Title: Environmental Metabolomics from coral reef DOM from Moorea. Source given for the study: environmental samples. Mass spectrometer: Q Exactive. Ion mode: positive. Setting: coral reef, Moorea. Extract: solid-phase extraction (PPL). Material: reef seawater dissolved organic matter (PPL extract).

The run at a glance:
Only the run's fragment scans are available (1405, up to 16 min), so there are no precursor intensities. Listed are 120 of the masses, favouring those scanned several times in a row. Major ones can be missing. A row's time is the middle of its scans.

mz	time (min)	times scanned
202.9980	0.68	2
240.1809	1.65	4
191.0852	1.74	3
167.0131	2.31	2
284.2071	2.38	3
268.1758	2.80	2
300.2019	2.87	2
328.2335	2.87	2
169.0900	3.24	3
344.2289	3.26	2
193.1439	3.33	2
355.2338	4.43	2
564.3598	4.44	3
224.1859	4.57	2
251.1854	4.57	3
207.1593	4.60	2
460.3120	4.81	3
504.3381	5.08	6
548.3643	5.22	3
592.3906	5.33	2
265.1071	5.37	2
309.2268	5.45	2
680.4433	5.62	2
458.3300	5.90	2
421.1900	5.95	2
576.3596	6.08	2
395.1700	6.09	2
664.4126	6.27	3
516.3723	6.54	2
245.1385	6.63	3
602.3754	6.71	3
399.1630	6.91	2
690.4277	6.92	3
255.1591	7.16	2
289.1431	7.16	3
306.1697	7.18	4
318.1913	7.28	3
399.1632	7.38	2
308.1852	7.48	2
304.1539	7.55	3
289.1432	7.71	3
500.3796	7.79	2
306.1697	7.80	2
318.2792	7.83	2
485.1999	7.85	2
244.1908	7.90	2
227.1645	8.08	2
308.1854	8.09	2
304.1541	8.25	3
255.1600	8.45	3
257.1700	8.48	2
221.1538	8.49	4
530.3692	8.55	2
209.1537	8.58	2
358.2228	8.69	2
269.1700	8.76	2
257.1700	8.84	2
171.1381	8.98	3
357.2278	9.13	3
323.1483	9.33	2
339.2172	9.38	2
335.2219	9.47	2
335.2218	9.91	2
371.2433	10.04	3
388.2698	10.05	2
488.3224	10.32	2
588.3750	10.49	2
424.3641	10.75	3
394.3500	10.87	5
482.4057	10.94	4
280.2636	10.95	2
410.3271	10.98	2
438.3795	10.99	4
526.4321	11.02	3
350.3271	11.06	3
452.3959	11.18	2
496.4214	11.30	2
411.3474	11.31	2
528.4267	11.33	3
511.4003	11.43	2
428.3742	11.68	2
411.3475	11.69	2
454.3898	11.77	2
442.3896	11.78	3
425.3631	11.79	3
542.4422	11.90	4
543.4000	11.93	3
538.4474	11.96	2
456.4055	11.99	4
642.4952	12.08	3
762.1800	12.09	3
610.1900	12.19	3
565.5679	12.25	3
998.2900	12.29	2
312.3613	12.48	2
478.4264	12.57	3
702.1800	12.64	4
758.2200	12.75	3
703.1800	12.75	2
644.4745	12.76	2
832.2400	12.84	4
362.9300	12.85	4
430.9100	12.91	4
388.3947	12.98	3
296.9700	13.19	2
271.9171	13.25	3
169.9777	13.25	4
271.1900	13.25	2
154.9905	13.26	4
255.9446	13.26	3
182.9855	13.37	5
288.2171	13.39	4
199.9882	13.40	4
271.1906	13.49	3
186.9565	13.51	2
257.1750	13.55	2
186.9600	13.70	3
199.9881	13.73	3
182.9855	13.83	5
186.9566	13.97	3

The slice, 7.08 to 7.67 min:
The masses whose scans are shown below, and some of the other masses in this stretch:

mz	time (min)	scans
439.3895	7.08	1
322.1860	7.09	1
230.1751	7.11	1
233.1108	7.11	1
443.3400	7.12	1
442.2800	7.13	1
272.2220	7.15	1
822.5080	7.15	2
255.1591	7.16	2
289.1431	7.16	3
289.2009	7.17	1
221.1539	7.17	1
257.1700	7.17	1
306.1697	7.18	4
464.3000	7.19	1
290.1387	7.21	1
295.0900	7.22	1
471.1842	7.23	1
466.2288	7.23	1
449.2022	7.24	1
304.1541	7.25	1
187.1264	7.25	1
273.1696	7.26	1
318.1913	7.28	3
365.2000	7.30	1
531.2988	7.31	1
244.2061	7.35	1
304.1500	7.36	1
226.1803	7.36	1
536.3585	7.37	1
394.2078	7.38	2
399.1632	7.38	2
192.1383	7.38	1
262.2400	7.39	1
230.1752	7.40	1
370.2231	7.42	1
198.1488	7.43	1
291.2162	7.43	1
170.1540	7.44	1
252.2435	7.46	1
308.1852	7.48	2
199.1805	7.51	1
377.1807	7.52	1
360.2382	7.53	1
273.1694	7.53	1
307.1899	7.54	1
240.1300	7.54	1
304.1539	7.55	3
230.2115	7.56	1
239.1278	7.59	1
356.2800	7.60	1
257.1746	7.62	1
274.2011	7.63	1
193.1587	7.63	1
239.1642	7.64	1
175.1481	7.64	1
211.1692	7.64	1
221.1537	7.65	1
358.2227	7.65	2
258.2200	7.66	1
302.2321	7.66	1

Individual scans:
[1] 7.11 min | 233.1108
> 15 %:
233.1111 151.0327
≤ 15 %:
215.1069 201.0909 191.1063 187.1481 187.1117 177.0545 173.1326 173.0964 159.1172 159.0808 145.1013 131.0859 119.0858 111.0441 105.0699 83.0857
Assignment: Likely formula C13H16N2S ([M+H]+, ion C13H17N2S+). Confidence 0.95.
Peak assignments: 233.1111: C13H17N2S+ precursor; 151.0327: C7H7N2S+ loss of C6H10; 83.0857: C6H11+
Ranked candidates for C13H16N2S [M+H]+: N-Cyclohexyl-1,3-benzothiazol-2-amine, c1ccc2sc(NC3CCCCC3)nc2c1: 33%; not listed: 67%

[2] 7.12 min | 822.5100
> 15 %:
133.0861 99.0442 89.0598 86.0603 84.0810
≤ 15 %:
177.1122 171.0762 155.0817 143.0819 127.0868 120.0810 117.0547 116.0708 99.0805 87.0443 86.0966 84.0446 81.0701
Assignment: Ion formula probably C37H76NO18+. Confidence 0.59.
Peak assignments: 177.1122: C8H17O4+; 133.0861: C6H13O3+; 117.0547: C5H9O3+; 99.0805: C6H11O+; 99.0442: C5H7O2+; 89.0598: C4H9O2+; 87.0443: C4H7O2+; 81.0701: C6H9+

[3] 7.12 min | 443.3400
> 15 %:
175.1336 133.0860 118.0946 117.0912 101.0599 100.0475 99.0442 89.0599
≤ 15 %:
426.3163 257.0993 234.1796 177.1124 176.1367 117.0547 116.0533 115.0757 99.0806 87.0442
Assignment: Ion formula probably C21H48NO8+. What was isolated is the M+1 isotope of that ion. Confidence 0.59.

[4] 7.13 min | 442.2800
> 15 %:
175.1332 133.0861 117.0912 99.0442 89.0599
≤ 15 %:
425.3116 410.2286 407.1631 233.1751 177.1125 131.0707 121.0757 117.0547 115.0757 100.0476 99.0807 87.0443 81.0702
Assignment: Formula candidates: C23H40NO7+, score 0.61. If C23H40NO7+: fragments: 233.1751 C12H25O4+, 177.1125 C8H17O4+, 175.1332 C9H19O3+, 133.0861 C6H13O3+, 131.0707 C6H11O3+, 117.0912 C6H13O2+, 117.0547 C5H9O3+, 115.0757 C6H11O2+, 99.0807 C6H11O+, 99.0442 C5H7O2+, 89.0599 C4H9O2+, 87.0443 C4H7O2+, 81.0702 C6H9+.

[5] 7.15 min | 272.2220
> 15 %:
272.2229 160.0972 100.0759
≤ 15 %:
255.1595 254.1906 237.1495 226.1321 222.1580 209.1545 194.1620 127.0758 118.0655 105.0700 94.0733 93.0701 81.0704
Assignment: Likely formula C15H29NO3 ([M+H]+, ion C15H30NO3+). This scan alone may not settle the call. Confidence 0.87.
Peak assignments: 272.2229: C15H30NO3+ precursor; 160.0972: C7H14NO3+; 100.0759: C5H10NO+

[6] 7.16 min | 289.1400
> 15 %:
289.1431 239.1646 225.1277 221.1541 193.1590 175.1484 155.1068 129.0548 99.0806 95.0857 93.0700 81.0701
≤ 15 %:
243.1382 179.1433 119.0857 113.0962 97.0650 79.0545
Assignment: Ion formula probably C15H22NaO4+. This ion alone may not settle the call. Confidence 0.83.
Peak assignments: 289.1431: C15H22NaO4+ precursor; 221.1541: C14H21O2+ loss of CHNaO2; 193.1590: C13H21O+ loss of C2HNaO3; 179.1433: C12H19O+; 175.1484: C13H19+; 155.1068: C9H15O2+; 129.0548: C6H9O3+; 119.0857: C9H11+; 113.0962: C7H13O+; 99.0806: C6H11O+; 97.0650: C6H9O+; 95.0857: C7H11+; 93.0700: C7H9+; 81.0701: C6H9+; 79.0545: C6H7+

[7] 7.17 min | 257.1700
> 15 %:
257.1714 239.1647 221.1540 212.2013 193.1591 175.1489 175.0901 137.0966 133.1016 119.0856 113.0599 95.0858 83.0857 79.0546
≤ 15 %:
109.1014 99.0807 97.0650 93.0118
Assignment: Low-mass fragments fit 137.0966 C9H13O+, 109.1014 C8H13+, 99.0807 C6H11O+, 97.0650 C6H9O+, 95.0858 C7H11+, 83.0857 C6H11+, 79.0546 C6H7+.

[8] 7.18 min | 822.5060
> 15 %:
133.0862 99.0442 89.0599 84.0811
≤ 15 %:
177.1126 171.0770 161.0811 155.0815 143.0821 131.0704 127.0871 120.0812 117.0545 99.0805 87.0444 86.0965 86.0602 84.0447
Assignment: Ion formula probably C37H76NO18+. Confidence 0.59.
Peak assignments: 177.1126: C8H17O4+; 161.0811: C7H13O4+; 133.0862: C6H13O3+; 131.0704: C6H11O3+; 117.0545: C5H9O3+; 99.0805: C6H11O+; 99.0442: C5H7O2+; 89.0599: C4H9O2+; 87.0444: C4H7O2+

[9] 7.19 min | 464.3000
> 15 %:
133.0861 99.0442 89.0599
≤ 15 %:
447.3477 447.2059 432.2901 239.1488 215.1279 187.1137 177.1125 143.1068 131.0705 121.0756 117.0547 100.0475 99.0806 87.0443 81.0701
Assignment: Formula candidates: C26H42NO6+, score 0.21. Low-mass fragments fit 133.0861 C6H13O3+, 99.0806 C6H11O+, 99.0442 C5H7O2+, 89.0599 C4H9O2+, 87.0443 C4H7O2+, 81.0701 C6H9+.

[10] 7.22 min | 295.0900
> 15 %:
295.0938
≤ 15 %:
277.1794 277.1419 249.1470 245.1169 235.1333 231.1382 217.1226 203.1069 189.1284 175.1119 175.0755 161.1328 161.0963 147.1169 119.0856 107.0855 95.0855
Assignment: Low-mass fragments fit 95.0855 C7H11+.

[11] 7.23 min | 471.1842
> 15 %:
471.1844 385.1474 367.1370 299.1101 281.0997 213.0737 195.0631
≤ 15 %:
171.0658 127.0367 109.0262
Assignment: Likely CC(O)CC(=O)OC(C)CC(=O)OC(C)CC(=O)OC(C)CC(=O)OC(C)CC(=O)O (C20H32O11, [M+Na]+). Confidence 0.78. Class: Carboxylic acids and derivatives.
Peak assignments: 471.1844: C20H32NaO11+ precursor; 385.1474: C16H26NaO9+ loss of C4H6O2; 367.1370: C16H24NaO8+; 299.1101: C12H20NaO7+; 281.0997: C12H18NaO6+; 213.0737: C8H14NaO5+; 195.0631: C8H12NaO4+
Ranked candidates for C20H32O11 [M+Na]+: CC(O)CC(=O)OC(C)CC(=O)OC(C)CC(=O)OC(C)CC(=O)OC(C)CC(=O)O: 78%; not listed: 22%

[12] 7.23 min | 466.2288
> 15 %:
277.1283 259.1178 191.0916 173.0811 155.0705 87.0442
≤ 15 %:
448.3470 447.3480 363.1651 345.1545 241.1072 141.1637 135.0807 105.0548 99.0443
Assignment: Appears at about the same time as scan 11, and together they fit one molecule, C20H32O11, as [M+Na]+ there and [M+NH4]+ here. Likely CC(O)CC(=O)OC(C)CC(=O)OC(C)CC(=O)OC(C)CC(=O)OC(C)CC(=O)O (C20H32O11, [M+NH4]+). Confidence 0.74. Class: Carboxylic acids and derivatives.
Peak assignments: 345.1545: C16H25O8+; 277.1283: C12H21O7+; 259.1178: C12H19O6+; 241.1072: C12H17O5+; 191.0916: C8H15O5+; 173.0811: C8H13O4+; 155.0705: C8H11O3+; 105.0548: C4H9O3+; 87.0442: C4H7O2+
Ranked candidates for C20H32O11 [M+NH4]+: CC(O)CC(=O)OC(C)CC(=O)OC(C)CC(=O)OC(C)CC(=O)OC(C)CC(=O)O: 74%; not listed: 26%

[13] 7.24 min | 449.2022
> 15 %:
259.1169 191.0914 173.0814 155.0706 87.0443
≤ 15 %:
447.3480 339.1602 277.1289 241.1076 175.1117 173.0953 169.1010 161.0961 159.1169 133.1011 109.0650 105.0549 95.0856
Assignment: Elutes with scan 11, and the two masses fit one molecule, C20H32O11, as [M+Na]+ there and [M+H]+ here. [M+H]+ of C20H32O11; best candidate, uncertain: CC(O)CC(=O)OC(C)CC(=O)OC(C)CC(=O)OC(C)CC(=O)OC(C)CC(=O)O. Confidence 0.50. Class: Carboxylic acids and derivatives.
Peak assignments: 259.1169: C12H19O6+; 241.1076: C12H17O5+; 191.0914: C8H15O5+; 173.0953: C12H13O+; 173.0814: C8H13O4+; 155.0706: C8H11O3+; 105.0549: C4H9O3+; 87.0443: C4H7O2+
Ranked candidates: CC(O)CC(=O)OC(C)CC(=O)OC(C)CC(=O)OC(C)CC(=O)OC(C)CC(=O)O as [M+H]+: 50%; CC(O)CC(=O)OC(C)CC(=O)OCC(OC(=O)CC(C)OC(=O)CC(C)O)C(O)CO as [M+H-H2O]+: 6%; CC(O)CC(=O)OC(C)CC(=O)OCC(O)C(O)COC(=O)CC(C)OC(=O)CC(C)O as [M+H-H2O]+: 5%; CC(O)CC(=O)OC(C)CC(=O)OC(CO)C(CO)OC(=O)CC(C)OC(=O)CC(C)O as [M+H-H2O]+: 5%; CC(O)CC(=O)OCC(OC(=O)CC(C)O)C(COC(=O)CC(C)O)OC(=O)CC(C)O as [M+H-H2O]+: 4%; not listed: 30%

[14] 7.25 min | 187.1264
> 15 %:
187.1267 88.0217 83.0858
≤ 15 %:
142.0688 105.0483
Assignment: Likely 3-cyclohexyl-1,1-dimethylthiourea, CN(C)C(=S)NC1CCCCC1 (C9H18N2S, [M+H]+). Confidence 0.76.
Peak assignments: 187.1267: C9H19N2S+ precursor; 142.0688: C7H12NS+ loss of C2H7N; 88.0217: C3H6NS+ loss of C6H13N; 83.0858: C6H11+ from *C1CCCCC1
Ranked candidates for C9H18N2S [M+H]+: 3-cyclohexyl-1,1-dimethylthiourea, CN(C)C(=S)NC1CCCCC1: 76%; not listed: 24%

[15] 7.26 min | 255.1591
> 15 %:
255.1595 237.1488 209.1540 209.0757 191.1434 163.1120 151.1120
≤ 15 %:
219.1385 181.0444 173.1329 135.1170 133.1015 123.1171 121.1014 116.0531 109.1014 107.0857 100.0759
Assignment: Likely formula C14H22O4 ([M+H]+, ion C14H23O4+). Confidence 0.88.
Peak assignments: 255.1595: C14H23O4+ precursor; 237.1488: C14H21O3+ loss of H2O; 219.1385: C14H19O2+ loss of 2 H2O; 209.1540: C13H21O2+ loss of CH2O2; 191.1434: C13H19O+ loss of CH2O2 + H2O; 173.1329: C13H17+; 163.1120: C11H15O+ loss of C3H8O3; 151.1120: C10H15O+; 135.1170: C10H15+; 133.1015: C10H13+; 123.1171: C9H15+; 121.1014: C9H13+; 109.1014: C8H13+; 107.0857: C8H11+

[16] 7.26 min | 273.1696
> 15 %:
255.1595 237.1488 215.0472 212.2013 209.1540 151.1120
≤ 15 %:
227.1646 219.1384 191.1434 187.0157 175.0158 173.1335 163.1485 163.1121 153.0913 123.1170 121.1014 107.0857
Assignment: Likely formula C14H24O5 ([M+H]+, ion C14H25O5+). Much of the strong signal is not assigned to this ion.

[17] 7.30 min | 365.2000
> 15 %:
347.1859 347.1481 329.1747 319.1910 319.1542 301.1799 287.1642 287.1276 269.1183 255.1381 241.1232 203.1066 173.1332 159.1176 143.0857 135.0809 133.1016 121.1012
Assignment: Probably not a sample metabolite as such: calcium adduct ion, CaC16H36NO3Cl+. This scan alone may not settle the call. Confidence 0.68.

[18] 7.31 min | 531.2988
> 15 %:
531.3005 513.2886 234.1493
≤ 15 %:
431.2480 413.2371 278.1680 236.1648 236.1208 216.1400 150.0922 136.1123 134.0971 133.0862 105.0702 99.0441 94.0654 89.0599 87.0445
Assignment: Precursor loses H2O to 513.2886. Low-mass fragments fit 136.1123 C9H14N+, 134.0971 C9H12N+, 133.0862 C6H13O3+, 105.0702 C8H9+, 99.0441 C5H7O2+, 94.0654 C6H8N+, 89.0599 C4H9O2+, 87.0445 C4H7O2+.

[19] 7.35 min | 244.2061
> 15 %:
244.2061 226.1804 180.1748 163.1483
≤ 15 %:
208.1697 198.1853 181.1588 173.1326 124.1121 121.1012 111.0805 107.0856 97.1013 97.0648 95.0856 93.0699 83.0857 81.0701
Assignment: Low-mass fragments fit 163.1483 C12H19+, 121.1012 C9H13+, 107.0856 C8H11+, 95.0856 C7H11+, 83.0857 C6H11+, 81.0701 C6H9+.

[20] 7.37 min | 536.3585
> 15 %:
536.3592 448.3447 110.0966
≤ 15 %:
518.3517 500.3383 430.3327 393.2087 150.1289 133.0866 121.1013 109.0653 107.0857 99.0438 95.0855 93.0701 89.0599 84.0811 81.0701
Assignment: Likely formula C30H49NO7 ([M+H]+, ion C30H50NO7+). Confidence 0.73.
Peak assignments: 536.3592: C30H50NO7+ precursor; 500.3383: C30H46NO5+ loss of 2 H2O; 430.3327: C27H44NO3+; 110.0966: C7H12N+; 109.0653: C7H9O+; 99.0438: C5H7O2+; 93.0701: C7H9+; 81.0701: C6H9+

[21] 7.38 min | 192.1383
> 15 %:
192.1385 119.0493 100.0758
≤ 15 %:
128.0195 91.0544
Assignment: [M+H]+ of C12H17NO; best candidate, uncertain: DEET, CCN(CC)C(=O)c1cccc(C)c1. Confidence 0.52. Class: Benzene and substituted derivatives.
Peak assignments: 192.1385: C12H18NO+ precursor; 119.0493: C8H7O+ loss of C4H11N; 100.0758: C5H10NO+ loss of C7H8
Ranked candidates for C12H17NO [M+H]+: DEET, CCN(CC)C(=O)c1cccc(C)c1: 52%; not listed: 48%

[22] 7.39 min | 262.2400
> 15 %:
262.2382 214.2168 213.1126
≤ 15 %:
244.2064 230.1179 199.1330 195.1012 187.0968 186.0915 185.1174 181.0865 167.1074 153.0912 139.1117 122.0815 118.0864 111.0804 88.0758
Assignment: Unknown.

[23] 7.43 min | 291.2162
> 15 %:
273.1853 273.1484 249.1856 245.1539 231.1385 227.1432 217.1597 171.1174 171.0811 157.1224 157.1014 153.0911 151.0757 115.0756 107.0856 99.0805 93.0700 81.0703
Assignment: Ion formula probably C15H31O5+. This scan alone may not settle the call. Confidence 0.82.
Peak assignments: 157.1224: C9H17O2+; 157.1014: C12H13+; 153.0911: C9H13O2+; 151.0757: C9H11O2+; 115.0756: C6H11O2+; 107.0856: C8H11+; 99.0805: C6H11O+; 93.0700: C7H9+; 81.0703: C6H9+

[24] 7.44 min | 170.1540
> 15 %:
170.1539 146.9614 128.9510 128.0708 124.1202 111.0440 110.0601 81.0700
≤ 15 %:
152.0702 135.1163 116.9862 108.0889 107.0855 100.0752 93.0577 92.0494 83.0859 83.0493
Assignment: Likely formula C10H19NO ([M+H]+, ion C10H20NO+).

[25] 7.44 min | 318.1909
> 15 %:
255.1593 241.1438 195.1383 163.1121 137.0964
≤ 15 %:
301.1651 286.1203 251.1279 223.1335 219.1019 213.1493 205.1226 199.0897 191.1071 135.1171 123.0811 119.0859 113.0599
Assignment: Likely formula C15H24O6 ([M+NH4]+, ion C15H28NO6+). Confidence 0.82.
Peak assignments: 301.1651: C15H25O6+ loss of NH3; 255.1593: C14H23O4+ loss of CH5NO2; 251.1279: C14H19O4+; 241.1438: C13H21O4+ loss of C2H7NO2; 223.1335: C13H19O3+; 219.1019: C13H15O3+; 213.1493: C12H21O3+; 195.1383: C12H19O2+; 191.1071: C12H15O2+; 163.1121: C11H15O+; 137.0964: C9H13O+; 135.1171: C10H15+; 123.0811: C8H11O+; 119.0859: C9H11+; 113.0599: C6H9O2+

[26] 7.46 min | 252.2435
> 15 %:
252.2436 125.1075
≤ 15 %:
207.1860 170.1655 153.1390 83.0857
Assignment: [M+H]+ of C15H29N3; best candidate, uncertain: 2,3-dicyclohexyl-1,1-dimethylguanidine, CN(C)C(=NC1CCCCC1)NC1CCCCC1. Confidence 0.51. Class: Organonitrogen compounds.
Peak assignments: 252.2436: C15H30N3+ precursor; 207.1860: C13H23N2+ loss of C2H7N; 170.1655: C9H20N3+ loss of C6H10; 153.1390: C9H17N2+ loss of C6H13N; 125.1075: C7H13N2+; 83.0857: C6H11+
Ranked candidates for C15H29N3 [M+H]+: 2,3-dicyclohexyl-1,1-dimethylguanidine, CN(C)C(=NC1CCCCC1)NC1CCCCC1: 51%; not listed: 49%

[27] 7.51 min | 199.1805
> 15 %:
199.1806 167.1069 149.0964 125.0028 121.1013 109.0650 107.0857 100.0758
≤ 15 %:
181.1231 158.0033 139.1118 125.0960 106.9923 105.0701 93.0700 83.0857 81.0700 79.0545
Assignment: Likely formula C11H22N2O ([M+H]+, ion C11H23N2O+). Confidence 0.87.
Peak assignments: 199.1806: C11H23N2O+ precursor; 139.1118: C9H15O+ loss of C2H8N2; 125.0960: C8H13O+ loss of C3H10N2; 121.1013: C9H13+; 109.0650: C7H9O+; 107.0857: C8H11+; 105.0701: C8H9+; 100.0758: C5H10NO+ loss of C6H13N; 93.0700: C7H9+; 83.0857: C6H11+; 81.0700: C6H9+; 79.0545: C6H7+

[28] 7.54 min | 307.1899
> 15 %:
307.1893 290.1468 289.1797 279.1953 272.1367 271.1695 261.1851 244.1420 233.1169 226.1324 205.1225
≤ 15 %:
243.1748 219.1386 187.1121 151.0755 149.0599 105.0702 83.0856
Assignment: The ion is C18H27O4+. This scan alone may not settle the call. Confidence 0.96.
Peak assignments: 307.1893: C18H27O4+ precursor; 289.1797: C18H25O3+ loss of H2O; 279.1953: C17H27O3+ loss of CO; 271.1695: C18H23O2+ loss of 2 H2O; 261.1851: C17H25O2+ loss of CH2O2; 243.1748: C17H23O+ loss of CH2O2 + H2O; 233.1169: C14H17O3+ loss of C4H10O; 219.1386: C14H19O2+ loss of C4H8O2; 205.1225: C13H17O2+; 187.1121: C13H15O+; 151.0755: C9H11O2+; 149.0599: C9H9O2+; 105.0702: C8H9+; 83.0856: C6H11+

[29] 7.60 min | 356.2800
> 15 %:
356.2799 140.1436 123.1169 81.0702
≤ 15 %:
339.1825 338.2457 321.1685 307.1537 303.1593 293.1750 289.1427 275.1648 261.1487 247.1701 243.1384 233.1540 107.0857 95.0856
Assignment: Likely formula C20H37NO4 ([M+H]+, ion C20H38NO4+).

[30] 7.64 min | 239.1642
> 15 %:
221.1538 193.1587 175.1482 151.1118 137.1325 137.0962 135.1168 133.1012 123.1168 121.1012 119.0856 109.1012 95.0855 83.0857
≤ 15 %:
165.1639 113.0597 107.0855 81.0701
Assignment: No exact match. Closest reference: Brassylic acid, O=C(O)CCCCCCCCCCCC(=O)O ([M+H-H2O]+ 227.1642), shifted by +12.0000 (+C). 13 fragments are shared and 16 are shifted. That gives C14H23O3+. The scaffold is a hypothesis.
Peak assignments: 221.1538: C14H21O2+ loss of H2O; 193.1587: C13H21O+ loss of CH2O2; 175.1482: C13H19+ loss of CH2O2 + H2O; 151.1118: C10H15O+ loss of C4H8O2; 137.1325: C10H17+; 137.0962: C9H13O+; 135.1168: C10H15+; 133.1012: C10H13+; 123.1168: C9H15+; 121.1012: C9H13+; 119.0856: C9H11+; 113.0597: C6H9O2+; 109.1012: C8H13+; 107.0855: C8H11+; 95.0855: C7H11+; 83.0857: C6H11+; 81.0701: C6H9+

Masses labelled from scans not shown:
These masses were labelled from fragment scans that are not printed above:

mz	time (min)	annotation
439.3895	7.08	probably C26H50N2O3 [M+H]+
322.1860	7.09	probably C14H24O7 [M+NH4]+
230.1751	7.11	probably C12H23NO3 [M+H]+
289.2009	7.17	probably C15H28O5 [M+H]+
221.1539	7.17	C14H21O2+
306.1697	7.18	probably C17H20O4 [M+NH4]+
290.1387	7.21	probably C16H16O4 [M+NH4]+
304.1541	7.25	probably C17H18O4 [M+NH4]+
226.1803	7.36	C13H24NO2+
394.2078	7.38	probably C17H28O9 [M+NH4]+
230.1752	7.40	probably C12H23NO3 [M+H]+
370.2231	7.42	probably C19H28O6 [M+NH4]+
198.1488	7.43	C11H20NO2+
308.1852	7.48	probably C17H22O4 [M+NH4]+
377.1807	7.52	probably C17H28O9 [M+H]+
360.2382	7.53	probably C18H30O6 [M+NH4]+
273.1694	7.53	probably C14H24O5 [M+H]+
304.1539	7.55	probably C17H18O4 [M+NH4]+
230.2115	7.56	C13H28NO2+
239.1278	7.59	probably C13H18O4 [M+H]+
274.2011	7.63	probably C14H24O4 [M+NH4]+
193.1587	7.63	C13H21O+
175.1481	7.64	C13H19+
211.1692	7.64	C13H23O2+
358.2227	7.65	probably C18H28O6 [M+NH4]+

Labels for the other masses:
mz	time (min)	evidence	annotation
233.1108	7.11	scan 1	probably C13H16N2S [M+H]+
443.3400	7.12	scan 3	perhaps an isotope peak of C21H48NO8+
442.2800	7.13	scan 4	unlabelled
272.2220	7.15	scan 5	probably C15H29NO3 [M+H]+
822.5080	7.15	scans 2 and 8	tentatively C37H76NO18+, in a PEG-type series, so probably a contaminant
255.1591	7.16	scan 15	probably C14H22O4 [M+H]+
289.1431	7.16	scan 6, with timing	tentatively C15H22NaO4+, though it may just be [M+H]+ of the molecule that gives 306.1697 (C17H20O4)
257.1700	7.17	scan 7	unlabelled
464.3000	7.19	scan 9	unlabelled
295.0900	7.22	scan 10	unlabelled
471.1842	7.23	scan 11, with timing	probably [M+Na]+ of the molecule that gives 466.2288 (C20H32O11)
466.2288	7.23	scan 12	likely CC(O)CC(=O)OC(C)CC(=O)OC(C)CC(=O)OC(C)CC(=O)OC(C)CC(=O)O, C20H32O11 [M+NH4]+
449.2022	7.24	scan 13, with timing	probably [M+H]+ of the molecule that gives 466.2288 (C20H32O11)
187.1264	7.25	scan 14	likely 3-cyclohexyl-1,1-dimethylthiourea, C9H18N2S [M+H]+
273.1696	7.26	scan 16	probably C14H24O5 [M+H]+ (the spectrum may be mixed)
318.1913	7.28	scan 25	probably C15H24O6 [M+NH4]+
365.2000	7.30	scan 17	probably a calcium adduct ion
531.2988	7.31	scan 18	unlabelled
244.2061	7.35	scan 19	unlabelled
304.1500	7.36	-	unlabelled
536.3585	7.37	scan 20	probably C30H49NO7 [M+H]+
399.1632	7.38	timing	probably [M+Na]+ of the molecule that gives 394.2078 (C17H28O9)
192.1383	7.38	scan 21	tentatively DEET, C12H17NO [M+H]+
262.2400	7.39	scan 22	unlabelled
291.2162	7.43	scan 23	tentatively C15H31O5+
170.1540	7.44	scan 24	probably C10H19NO [M+H]+
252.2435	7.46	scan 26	tentatively 2,3-dicyclohexyl-1,1-dimethylguanidine, C15H29N3 [M+H]+, usually a lab contaminant
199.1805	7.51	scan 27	probably C11H22N2O [M+H]+
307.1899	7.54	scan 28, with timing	probably [M+H-2H2O]+ of the molecule that gives 360.2382 (C18H30O6)
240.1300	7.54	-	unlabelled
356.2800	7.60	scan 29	probably C20H37NO4 [M+H]+
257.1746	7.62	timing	probably [M+H]+ of the molecule that gives 274.2011 (C14H24O4)
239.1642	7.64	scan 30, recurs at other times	C14H23O3+ (perhaps background, or a peak's tail)
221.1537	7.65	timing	probably [M+H-2H2O]+ of the molecule that gives 274.2011 (C14H24O4)
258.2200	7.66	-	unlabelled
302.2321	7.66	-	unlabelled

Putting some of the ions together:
- At 7.23 min, 3 masses probably come from one molecule, likely CC(O)CC(=O)OC(C)CC(=O)OC(C)CC(=O)OC(C)CC(=O)OC(C)CC(=O)O (C20H32O11): 466.2288 [M+NH4]+, 449.2022 [M+H]+ and 471.1842 [M+Na]+.
- At 7.38 min, 2 masses probably come from one molecule, C17H28O9: 394.2078 [M+NH4]+ and 399.1632 [M+Na]+.
- At 7.53 min, 2 masses probably come from one molecule, C18H30O6: 360.2382 [M+NH4]+ and 307.1899 [M+H-2H2O]+.
- At 7.63 min, 3 masses probably come from one molecule, C14H24O4: 274.2011 [M+NH4]+, 257.1746 [M+H]+ and 221.1537 [M+H-2H2O]+.